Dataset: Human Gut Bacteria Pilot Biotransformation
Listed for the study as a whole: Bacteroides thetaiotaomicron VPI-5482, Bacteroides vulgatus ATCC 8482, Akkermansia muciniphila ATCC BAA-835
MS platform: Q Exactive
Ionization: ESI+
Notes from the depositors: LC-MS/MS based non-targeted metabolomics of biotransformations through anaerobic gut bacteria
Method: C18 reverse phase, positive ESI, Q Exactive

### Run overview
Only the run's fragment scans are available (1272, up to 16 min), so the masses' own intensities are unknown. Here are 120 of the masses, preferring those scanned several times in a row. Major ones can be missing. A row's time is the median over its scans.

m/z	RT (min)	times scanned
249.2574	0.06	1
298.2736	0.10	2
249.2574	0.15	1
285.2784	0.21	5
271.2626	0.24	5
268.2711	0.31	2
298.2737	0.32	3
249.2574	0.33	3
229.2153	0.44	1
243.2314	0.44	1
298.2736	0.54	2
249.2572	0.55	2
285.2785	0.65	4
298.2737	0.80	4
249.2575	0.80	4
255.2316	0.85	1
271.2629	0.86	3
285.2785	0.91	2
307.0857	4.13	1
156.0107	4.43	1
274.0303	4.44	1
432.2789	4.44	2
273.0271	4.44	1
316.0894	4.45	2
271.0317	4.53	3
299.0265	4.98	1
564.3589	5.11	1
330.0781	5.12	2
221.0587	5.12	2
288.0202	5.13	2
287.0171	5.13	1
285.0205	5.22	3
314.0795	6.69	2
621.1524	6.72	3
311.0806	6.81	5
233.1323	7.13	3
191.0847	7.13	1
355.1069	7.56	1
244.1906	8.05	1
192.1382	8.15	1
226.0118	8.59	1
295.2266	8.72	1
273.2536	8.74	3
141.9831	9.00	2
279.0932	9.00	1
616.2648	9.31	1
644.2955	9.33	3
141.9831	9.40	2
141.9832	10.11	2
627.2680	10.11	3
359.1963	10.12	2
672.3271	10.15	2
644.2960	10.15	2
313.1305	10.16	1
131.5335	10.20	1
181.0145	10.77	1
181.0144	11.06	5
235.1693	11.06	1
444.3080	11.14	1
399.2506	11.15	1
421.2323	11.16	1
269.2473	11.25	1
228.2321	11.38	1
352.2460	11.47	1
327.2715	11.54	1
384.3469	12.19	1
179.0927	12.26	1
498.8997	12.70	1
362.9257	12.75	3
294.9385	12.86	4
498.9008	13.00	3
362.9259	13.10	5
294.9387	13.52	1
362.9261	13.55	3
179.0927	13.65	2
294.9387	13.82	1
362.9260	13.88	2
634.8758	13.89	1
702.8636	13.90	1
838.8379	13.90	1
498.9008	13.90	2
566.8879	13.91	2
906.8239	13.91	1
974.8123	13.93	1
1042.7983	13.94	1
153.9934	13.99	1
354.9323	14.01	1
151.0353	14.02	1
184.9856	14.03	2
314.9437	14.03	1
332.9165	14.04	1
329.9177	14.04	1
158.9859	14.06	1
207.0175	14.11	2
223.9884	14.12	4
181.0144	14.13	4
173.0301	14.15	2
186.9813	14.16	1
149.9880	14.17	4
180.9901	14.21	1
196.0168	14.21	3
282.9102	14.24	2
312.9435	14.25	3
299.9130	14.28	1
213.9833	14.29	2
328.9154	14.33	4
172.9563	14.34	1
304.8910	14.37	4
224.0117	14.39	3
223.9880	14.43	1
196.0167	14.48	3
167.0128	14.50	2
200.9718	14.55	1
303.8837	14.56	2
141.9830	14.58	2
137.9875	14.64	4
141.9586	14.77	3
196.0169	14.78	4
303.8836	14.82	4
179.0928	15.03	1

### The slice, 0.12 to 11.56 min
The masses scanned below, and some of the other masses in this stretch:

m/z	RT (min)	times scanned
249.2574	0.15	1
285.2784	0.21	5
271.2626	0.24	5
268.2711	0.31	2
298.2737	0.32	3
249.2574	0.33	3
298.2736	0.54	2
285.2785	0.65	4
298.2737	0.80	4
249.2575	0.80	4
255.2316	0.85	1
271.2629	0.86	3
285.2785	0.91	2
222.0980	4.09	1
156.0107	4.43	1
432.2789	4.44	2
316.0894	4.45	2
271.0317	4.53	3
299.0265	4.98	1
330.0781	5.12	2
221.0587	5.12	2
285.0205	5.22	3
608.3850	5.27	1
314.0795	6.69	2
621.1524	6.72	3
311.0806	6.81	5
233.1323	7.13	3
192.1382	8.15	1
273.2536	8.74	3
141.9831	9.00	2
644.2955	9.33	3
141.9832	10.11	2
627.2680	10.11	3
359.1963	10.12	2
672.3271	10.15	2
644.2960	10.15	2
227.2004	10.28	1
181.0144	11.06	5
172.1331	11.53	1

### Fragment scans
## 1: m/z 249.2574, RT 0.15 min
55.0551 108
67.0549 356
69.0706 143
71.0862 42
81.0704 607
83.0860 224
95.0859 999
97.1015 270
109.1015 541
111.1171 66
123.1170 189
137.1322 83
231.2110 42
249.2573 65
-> The ion is C18H33+. Estimated probability 1.00.
Fragment ions: 55.0551 C4H7+; 67.0549 C5H7+; 69.0706 C5H9+; 71.0862 C5H11+; 81.0704 C6H9+; 83.0860 C6H11+; 95.0859 C7H11+; 97.1015 C7H13+; 109.1015 C8H13+; 111.1171 C8H15+; 123.1170 C9H15+; 137.1322 C10H17+; 249.2573 precursor

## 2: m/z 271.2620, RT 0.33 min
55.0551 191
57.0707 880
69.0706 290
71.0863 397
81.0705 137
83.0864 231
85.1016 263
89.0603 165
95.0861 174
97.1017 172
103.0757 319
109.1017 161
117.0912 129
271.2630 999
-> C17H35O2+; most likely C17H34O2 as [M+H]+. No structure assigned. Estimated probability 0.96. Likely class: Fatty Acyls.
Chance of each structure for C17H34O2 [M+H]+: Methyl hexadecanoate, CCCCCCCCCCCCCCCC(=O)OC 37%; something else 63%
Fragment ions: 55.0551 C4H7+; 57.0707 C4H9+; 69.0706 C5H9+; 71.0863 C5H11+; 81.0705 C6H9+; 83.0864 C6H11+; 85.1016 C6H13+; 95.0861 C7H11+; 97.1017 C7H13+; 103.0757 C5H11O2+; 109.1017 C8H13+; 117.0912 C6H13O2+; 271.2630 precursor

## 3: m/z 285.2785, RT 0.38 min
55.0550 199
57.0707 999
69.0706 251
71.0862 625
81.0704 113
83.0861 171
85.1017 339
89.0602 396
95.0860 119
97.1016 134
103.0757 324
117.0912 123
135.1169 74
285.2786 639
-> [M+H]+ of C18H36O2; probably stearic acid, CCCCCCCCCCCCCCCCCC(=O)O or a near isomer. Estimated probability 0.82. Likely class: Fatty Acyls.
Chance of each structure for C18H36O2 [M+H]+: stearic acid, CCCCCCCCCCCCCCCCCC(=O)O 41%; ethyl hexadecanoate, CCCCCCCCCCCCCCCC(=O)OCC 6%; something else 53%
Fragment ions: 55.0550 C4H7+; 57.0707 C4H9+; 69.0706 C5H9+; 71.0862 C5H11+; 81.0704 C6H9+; 83.0861 C6H11+; 85.1017 C6H13+; 95.0860 C7H11+; 97.1016 C7H13+; 103.0757 C5H11O2+; 117.0912 C6H13O2+; 135.1169 C10H15+; 285.2786 precursor

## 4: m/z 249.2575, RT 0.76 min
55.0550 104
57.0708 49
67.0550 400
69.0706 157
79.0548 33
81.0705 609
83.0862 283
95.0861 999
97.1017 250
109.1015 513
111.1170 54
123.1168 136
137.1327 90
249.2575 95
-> The ion is C18H33+. Estimated probability 1.00.
Fragment ions: 55.0550 C4H7+; 57.0708 C4H9+; 67.0550 C5H7+; 69.0706 C5H9+; 81.0705 C6H9+; 83.0862 C6H11+; 95.0861 C7H11+; 97.1017 C7H13+; 109.1015 C8H13+; 111.1170 C8H15+; 123.1168 C9H15+; 137.1327 C10H17+; 249.2575 precursor

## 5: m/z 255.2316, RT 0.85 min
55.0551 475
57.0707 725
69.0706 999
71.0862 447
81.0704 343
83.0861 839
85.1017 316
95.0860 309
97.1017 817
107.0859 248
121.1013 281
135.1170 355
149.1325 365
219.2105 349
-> The ion is C16H31O2+. Estimated probability 1.00. Likely class: Fatty Acyls.
Fragment ions: 55.0551 C4H7+; 57.0707 C4H9+; 69.0706 C5H9+; 71.0862 C5H11+; 81.0704 C6H9+; 83.0861 C6H11+; 85.1017 C6H13+; 95.0860 C7H11+; 97.1017 C7H13+; 107.0859 C8H11+; 121.1013 C9H13+; 135.1170 C10H15+; 219.2105 C16H27+ (loss of 2 H2O)

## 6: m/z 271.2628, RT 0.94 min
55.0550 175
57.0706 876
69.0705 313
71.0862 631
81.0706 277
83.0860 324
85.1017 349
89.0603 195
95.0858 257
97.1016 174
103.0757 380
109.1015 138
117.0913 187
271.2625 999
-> C17H35O2+; most likely C17H34O2 as [M+H]+. No structure assigned. Estimated probability 0.98. Likely class: Fatty Acyls.
Chance of each structure for C17H34O2 [M+H]+: Methyl hexadecanoate, CCCCCCCCCCCCCCCC(=O)OC 38%; something else 62%
Fragment ions: 55.0550 C4H7+; 57.0706 C4H9+; 69.0705 C5H9+; 71.0862 C5H11+; 81.0706 C6H9+; 83.0860 C6H11+; 85.1017 C6H13+; 95.0858 C7H11+; 97.1016 C7H13+; 103.0757 C5H11O2+; 109.1015 C8H13+; 117.0913 C6H13O2+; 271.2625 precursor

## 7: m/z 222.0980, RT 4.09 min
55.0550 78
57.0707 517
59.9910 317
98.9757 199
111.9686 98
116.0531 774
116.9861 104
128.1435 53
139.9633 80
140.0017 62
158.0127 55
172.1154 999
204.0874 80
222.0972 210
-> C9H20NOS2+; most likely C9H19NOS2 as [M+H]+. No structure assigned. Estimated probability 0.91. Likely class: Organonitrogen compounds.
Chance of each structure for C9H19NOS2 [M+H]+: hydroxy N,N-dibutylcarbamodithioate, CCCCN(CCCC)C(=S)SO 37%; something else 63%
Fragment ions: 55.0550 C4H7+; 57.0707 C4H9+; 59.9910 CH2NS+; 116.0531 C5H10NS+; 128.1435 C8H18N+ (loss of CH2OS2); 172.1154 C9H18NS+ (loss of H2OS); 204.0874 C9H18NS2+ (loss of H2O); 222.0972 precursor

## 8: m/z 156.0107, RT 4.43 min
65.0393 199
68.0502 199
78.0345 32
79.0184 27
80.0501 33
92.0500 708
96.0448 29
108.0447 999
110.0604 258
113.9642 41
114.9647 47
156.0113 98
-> Best structure, with high confidence: Sulfanilic acid, Nc1ccc(S(=O)(=O)O)cc1 (C6H7NO3S, [M+H-H2O]+). Estimated probability 0.99. Likely class: Benzene and substituted derivatives.
Chance of each structure for C6H7NO3S [M+H-H2O]+: Sulfanilic acid, Nc1ccc(S(=O)(=O)O)cc1 99%; something else 1%
Fragment ions: 65.0393 C5H5+ (loss of CHNO2S); 68.0502 C4H6N+ (loss of C2O2S); 92.0500 C6H6N+ (piece *c1ccc(N)cc1); 108.0447 C6H6NO+ (loss of OS); 113.9642 C3NO2S+ (loss of C3H6); 156.0113 precursor

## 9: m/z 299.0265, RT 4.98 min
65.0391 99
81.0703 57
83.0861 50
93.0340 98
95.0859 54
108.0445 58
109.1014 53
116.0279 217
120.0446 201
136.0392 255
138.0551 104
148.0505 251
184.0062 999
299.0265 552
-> C10H11N4O3S2+; most likely C10H10N4O3S2 as [M+H]+. No structure assigned. Estimated probability 0.98. Likely class: Benzene and substituted derivatives.
Chance of each structure for C10H10N4O3S2 [M+H]+: Cc1nnc(NS(=O)(=O)c2ccc(NC=O)cc2)s1 (in silico) 22%; something else 78%
Fragment ions: 65.0391 C5H5+; 81.0703 C6H9+; 93.0340 C6H5O+; 95.0859 C7H11+; 108.0445 C6H6NO+; 116.0279 C3H6N3S+; 120.0446 C7H6NO+; 136.0392 C7H6NO2+; 138.0551 C7H8NO2+; 148.0505 C7H6N3O+; 184.0062 C7H6NO3S+; 299.0265 precursor

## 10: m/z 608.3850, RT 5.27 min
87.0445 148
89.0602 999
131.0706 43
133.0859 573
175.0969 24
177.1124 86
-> Best structure, with high confidence: HO-PEG13-OH, OCCOCCOCCOCCOCCOCCOCCOCCOCCOCCOCCOCCOCCO (C26H54O14, [M+NH4]+). Estimated probability 0.97. Likely class: Organooxygen compounds.
Chance of each structure for C26H54O14 [M+NH4]+: HO-PEG13-OH, OCCOCCOCCOCCOCCOCCOCCOCCOCCOCCOCCOCCOCCO 97%; something else 3%
Fragment ions: 87.0445 C4H7O2+; 89.0602 C4H9O2+ (piece *CCOCCO); 131.0706 C6H11O3+; 133.0859 C6H13O3+ (piece *CCOCCOCCO); 177.1124 C8H17O4+ (piece *CCOCCOCCOCCO)

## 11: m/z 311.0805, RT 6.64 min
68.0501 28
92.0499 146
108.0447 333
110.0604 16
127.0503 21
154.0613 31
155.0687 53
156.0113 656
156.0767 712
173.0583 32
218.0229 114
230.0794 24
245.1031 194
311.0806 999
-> The ion is C12H15N4O4S+. Estimated probability 1.00. Likely class: Benzene and substituted derivatives.
Fragment ions: 92.0499 C6H6N+; 108.0447 C6H6NO+; 154.0613 C6H8N3O2+; 156.0113 C6H6NO2S+; 156.0767 C6H10N3O2+; 218.0229 C6H8N3O4S+ (loss of C6H7N); 245.1031 C12H13N4O2+ (loss of H2O2S); 311.0806 precursor

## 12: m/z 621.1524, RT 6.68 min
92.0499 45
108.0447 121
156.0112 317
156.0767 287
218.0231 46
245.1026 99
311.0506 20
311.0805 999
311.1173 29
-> The ion is C24H29N8O8S2+. Estimated probability 0.98. Likely class: Benzene and substituted derivatives.
Fragment ions: 92.0499 C6H6N+; 108.0447 C6H6NO+; 156.0112 C6H6NO2S+; 156.0767 C6H10N3O2+; 218.0231 C6H8N3O4S+

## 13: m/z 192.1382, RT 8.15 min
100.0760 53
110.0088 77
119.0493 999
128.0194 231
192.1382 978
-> The ion is C12H18NO+. Estimated probability 1.00. Likely class: Benzene and substituted derivatives.
Fragment ions: 100.0760 C5H10NO+ (loss of C7H8); 119.0493 C8H7O+ (loss of C4H11N); 192.1382 precursor

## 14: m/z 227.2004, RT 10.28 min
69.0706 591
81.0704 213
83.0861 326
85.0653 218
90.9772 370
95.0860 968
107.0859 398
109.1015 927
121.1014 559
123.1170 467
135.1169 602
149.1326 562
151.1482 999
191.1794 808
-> C14H27O2+; most likely C14H26O2 as [M+H]+. No structure assigned. Estimated probability 0.96.
Fragment ions: 69.0706 C5H9+; 81.0704 C6H9+; 83.0861 C6H11+; 85.0653 C5H9O+; 95.0860 C7H11+; 107.0859 C8H11+; 109.1015 C8H13+; 121.1014 C9H13+; 123.1170 C9H15+; 149.1326 C11H17+; 151.1482 C11H19+ (loss of C3H8O2); 191.1794 C14H23+ (loss of 2 H2O)

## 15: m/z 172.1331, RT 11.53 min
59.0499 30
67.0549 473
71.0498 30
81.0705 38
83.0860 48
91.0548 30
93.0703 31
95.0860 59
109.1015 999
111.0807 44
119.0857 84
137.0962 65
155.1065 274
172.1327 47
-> The ion is C9H18NO2+. Estimated probability 1.00.
Fragment ions: 67.0549 C5H7+; 83.0860 C6H11+ (loss of C3H7NO2); 95.0860 C7H11+ (loss of C2H7NO2); 109.1015 C8H13+ (loss of CH5NO2); 111.0807 C7H11O+ (loss of C2H7NO); 119.0857 C9H11+ (loss of 2 H2O + NH3); 137.0962 C9H13O+ (loss of H2O + NH3); 155.1065 C9H15O2+ (loss of NH3); 172.1327 precursor

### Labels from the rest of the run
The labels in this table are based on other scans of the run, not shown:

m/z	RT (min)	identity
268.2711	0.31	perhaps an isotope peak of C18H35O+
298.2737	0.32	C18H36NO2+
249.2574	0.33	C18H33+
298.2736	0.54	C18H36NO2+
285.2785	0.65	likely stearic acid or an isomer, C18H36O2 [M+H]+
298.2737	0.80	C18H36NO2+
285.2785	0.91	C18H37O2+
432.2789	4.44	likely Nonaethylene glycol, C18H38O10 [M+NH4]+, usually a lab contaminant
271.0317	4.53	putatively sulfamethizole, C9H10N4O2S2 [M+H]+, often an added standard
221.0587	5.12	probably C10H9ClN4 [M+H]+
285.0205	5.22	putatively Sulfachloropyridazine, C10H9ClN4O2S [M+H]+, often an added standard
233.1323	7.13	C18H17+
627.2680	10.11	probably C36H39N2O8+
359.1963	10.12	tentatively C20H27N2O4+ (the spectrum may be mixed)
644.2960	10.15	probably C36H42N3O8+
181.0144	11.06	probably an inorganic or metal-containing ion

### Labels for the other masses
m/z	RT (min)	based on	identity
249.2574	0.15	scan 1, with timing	probably [M+H-2H2O]+ of the molecule that gives 285.2784 (likely stearic acid or an isomer)
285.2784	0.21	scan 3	likely stearic acid or an isomer, C18H36O2 [M+H]+
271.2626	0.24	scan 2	probably C17H34O2 [M+H]+
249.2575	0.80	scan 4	C18H33+
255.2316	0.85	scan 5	C16H31O2+
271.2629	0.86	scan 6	probably C17H34O2 [M+H]+
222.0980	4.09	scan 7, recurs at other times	probably C9H19NOS2 [M+H]+ (perhaps background, or a peak's tail)
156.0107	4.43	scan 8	Sulfanilic acid, C6H7NO3S [M+H-H2O]+, usually a lab contaminant
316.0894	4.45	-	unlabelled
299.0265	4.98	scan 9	probably C10H10N4O3S2 [M+H]+
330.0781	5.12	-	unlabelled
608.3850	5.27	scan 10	HO-PEG13-OH, C26H54O14 [M+NH4]+, usually a lab contaminant
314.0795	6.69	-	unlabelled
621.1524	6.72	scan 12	C24H29N8O8S2+
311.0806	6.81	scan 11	C12H15N4O4S+
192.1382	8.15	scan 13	C12H18NO+
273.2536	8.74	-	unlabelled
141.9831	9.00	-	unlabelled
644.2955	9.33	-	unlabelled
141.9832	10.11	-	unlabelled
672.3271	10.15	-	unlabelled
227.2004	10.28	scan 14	probably C14H26O2 [M+H]+
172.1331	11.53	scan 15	C9H18NO2+

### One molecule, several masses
- At 0.21 min, 2 masses probably come from one molecule, likely stearic acid or an isomer (C18H36O2): 285.2784 [M+H]+ and 249.2574 [M+H-2H2O]+.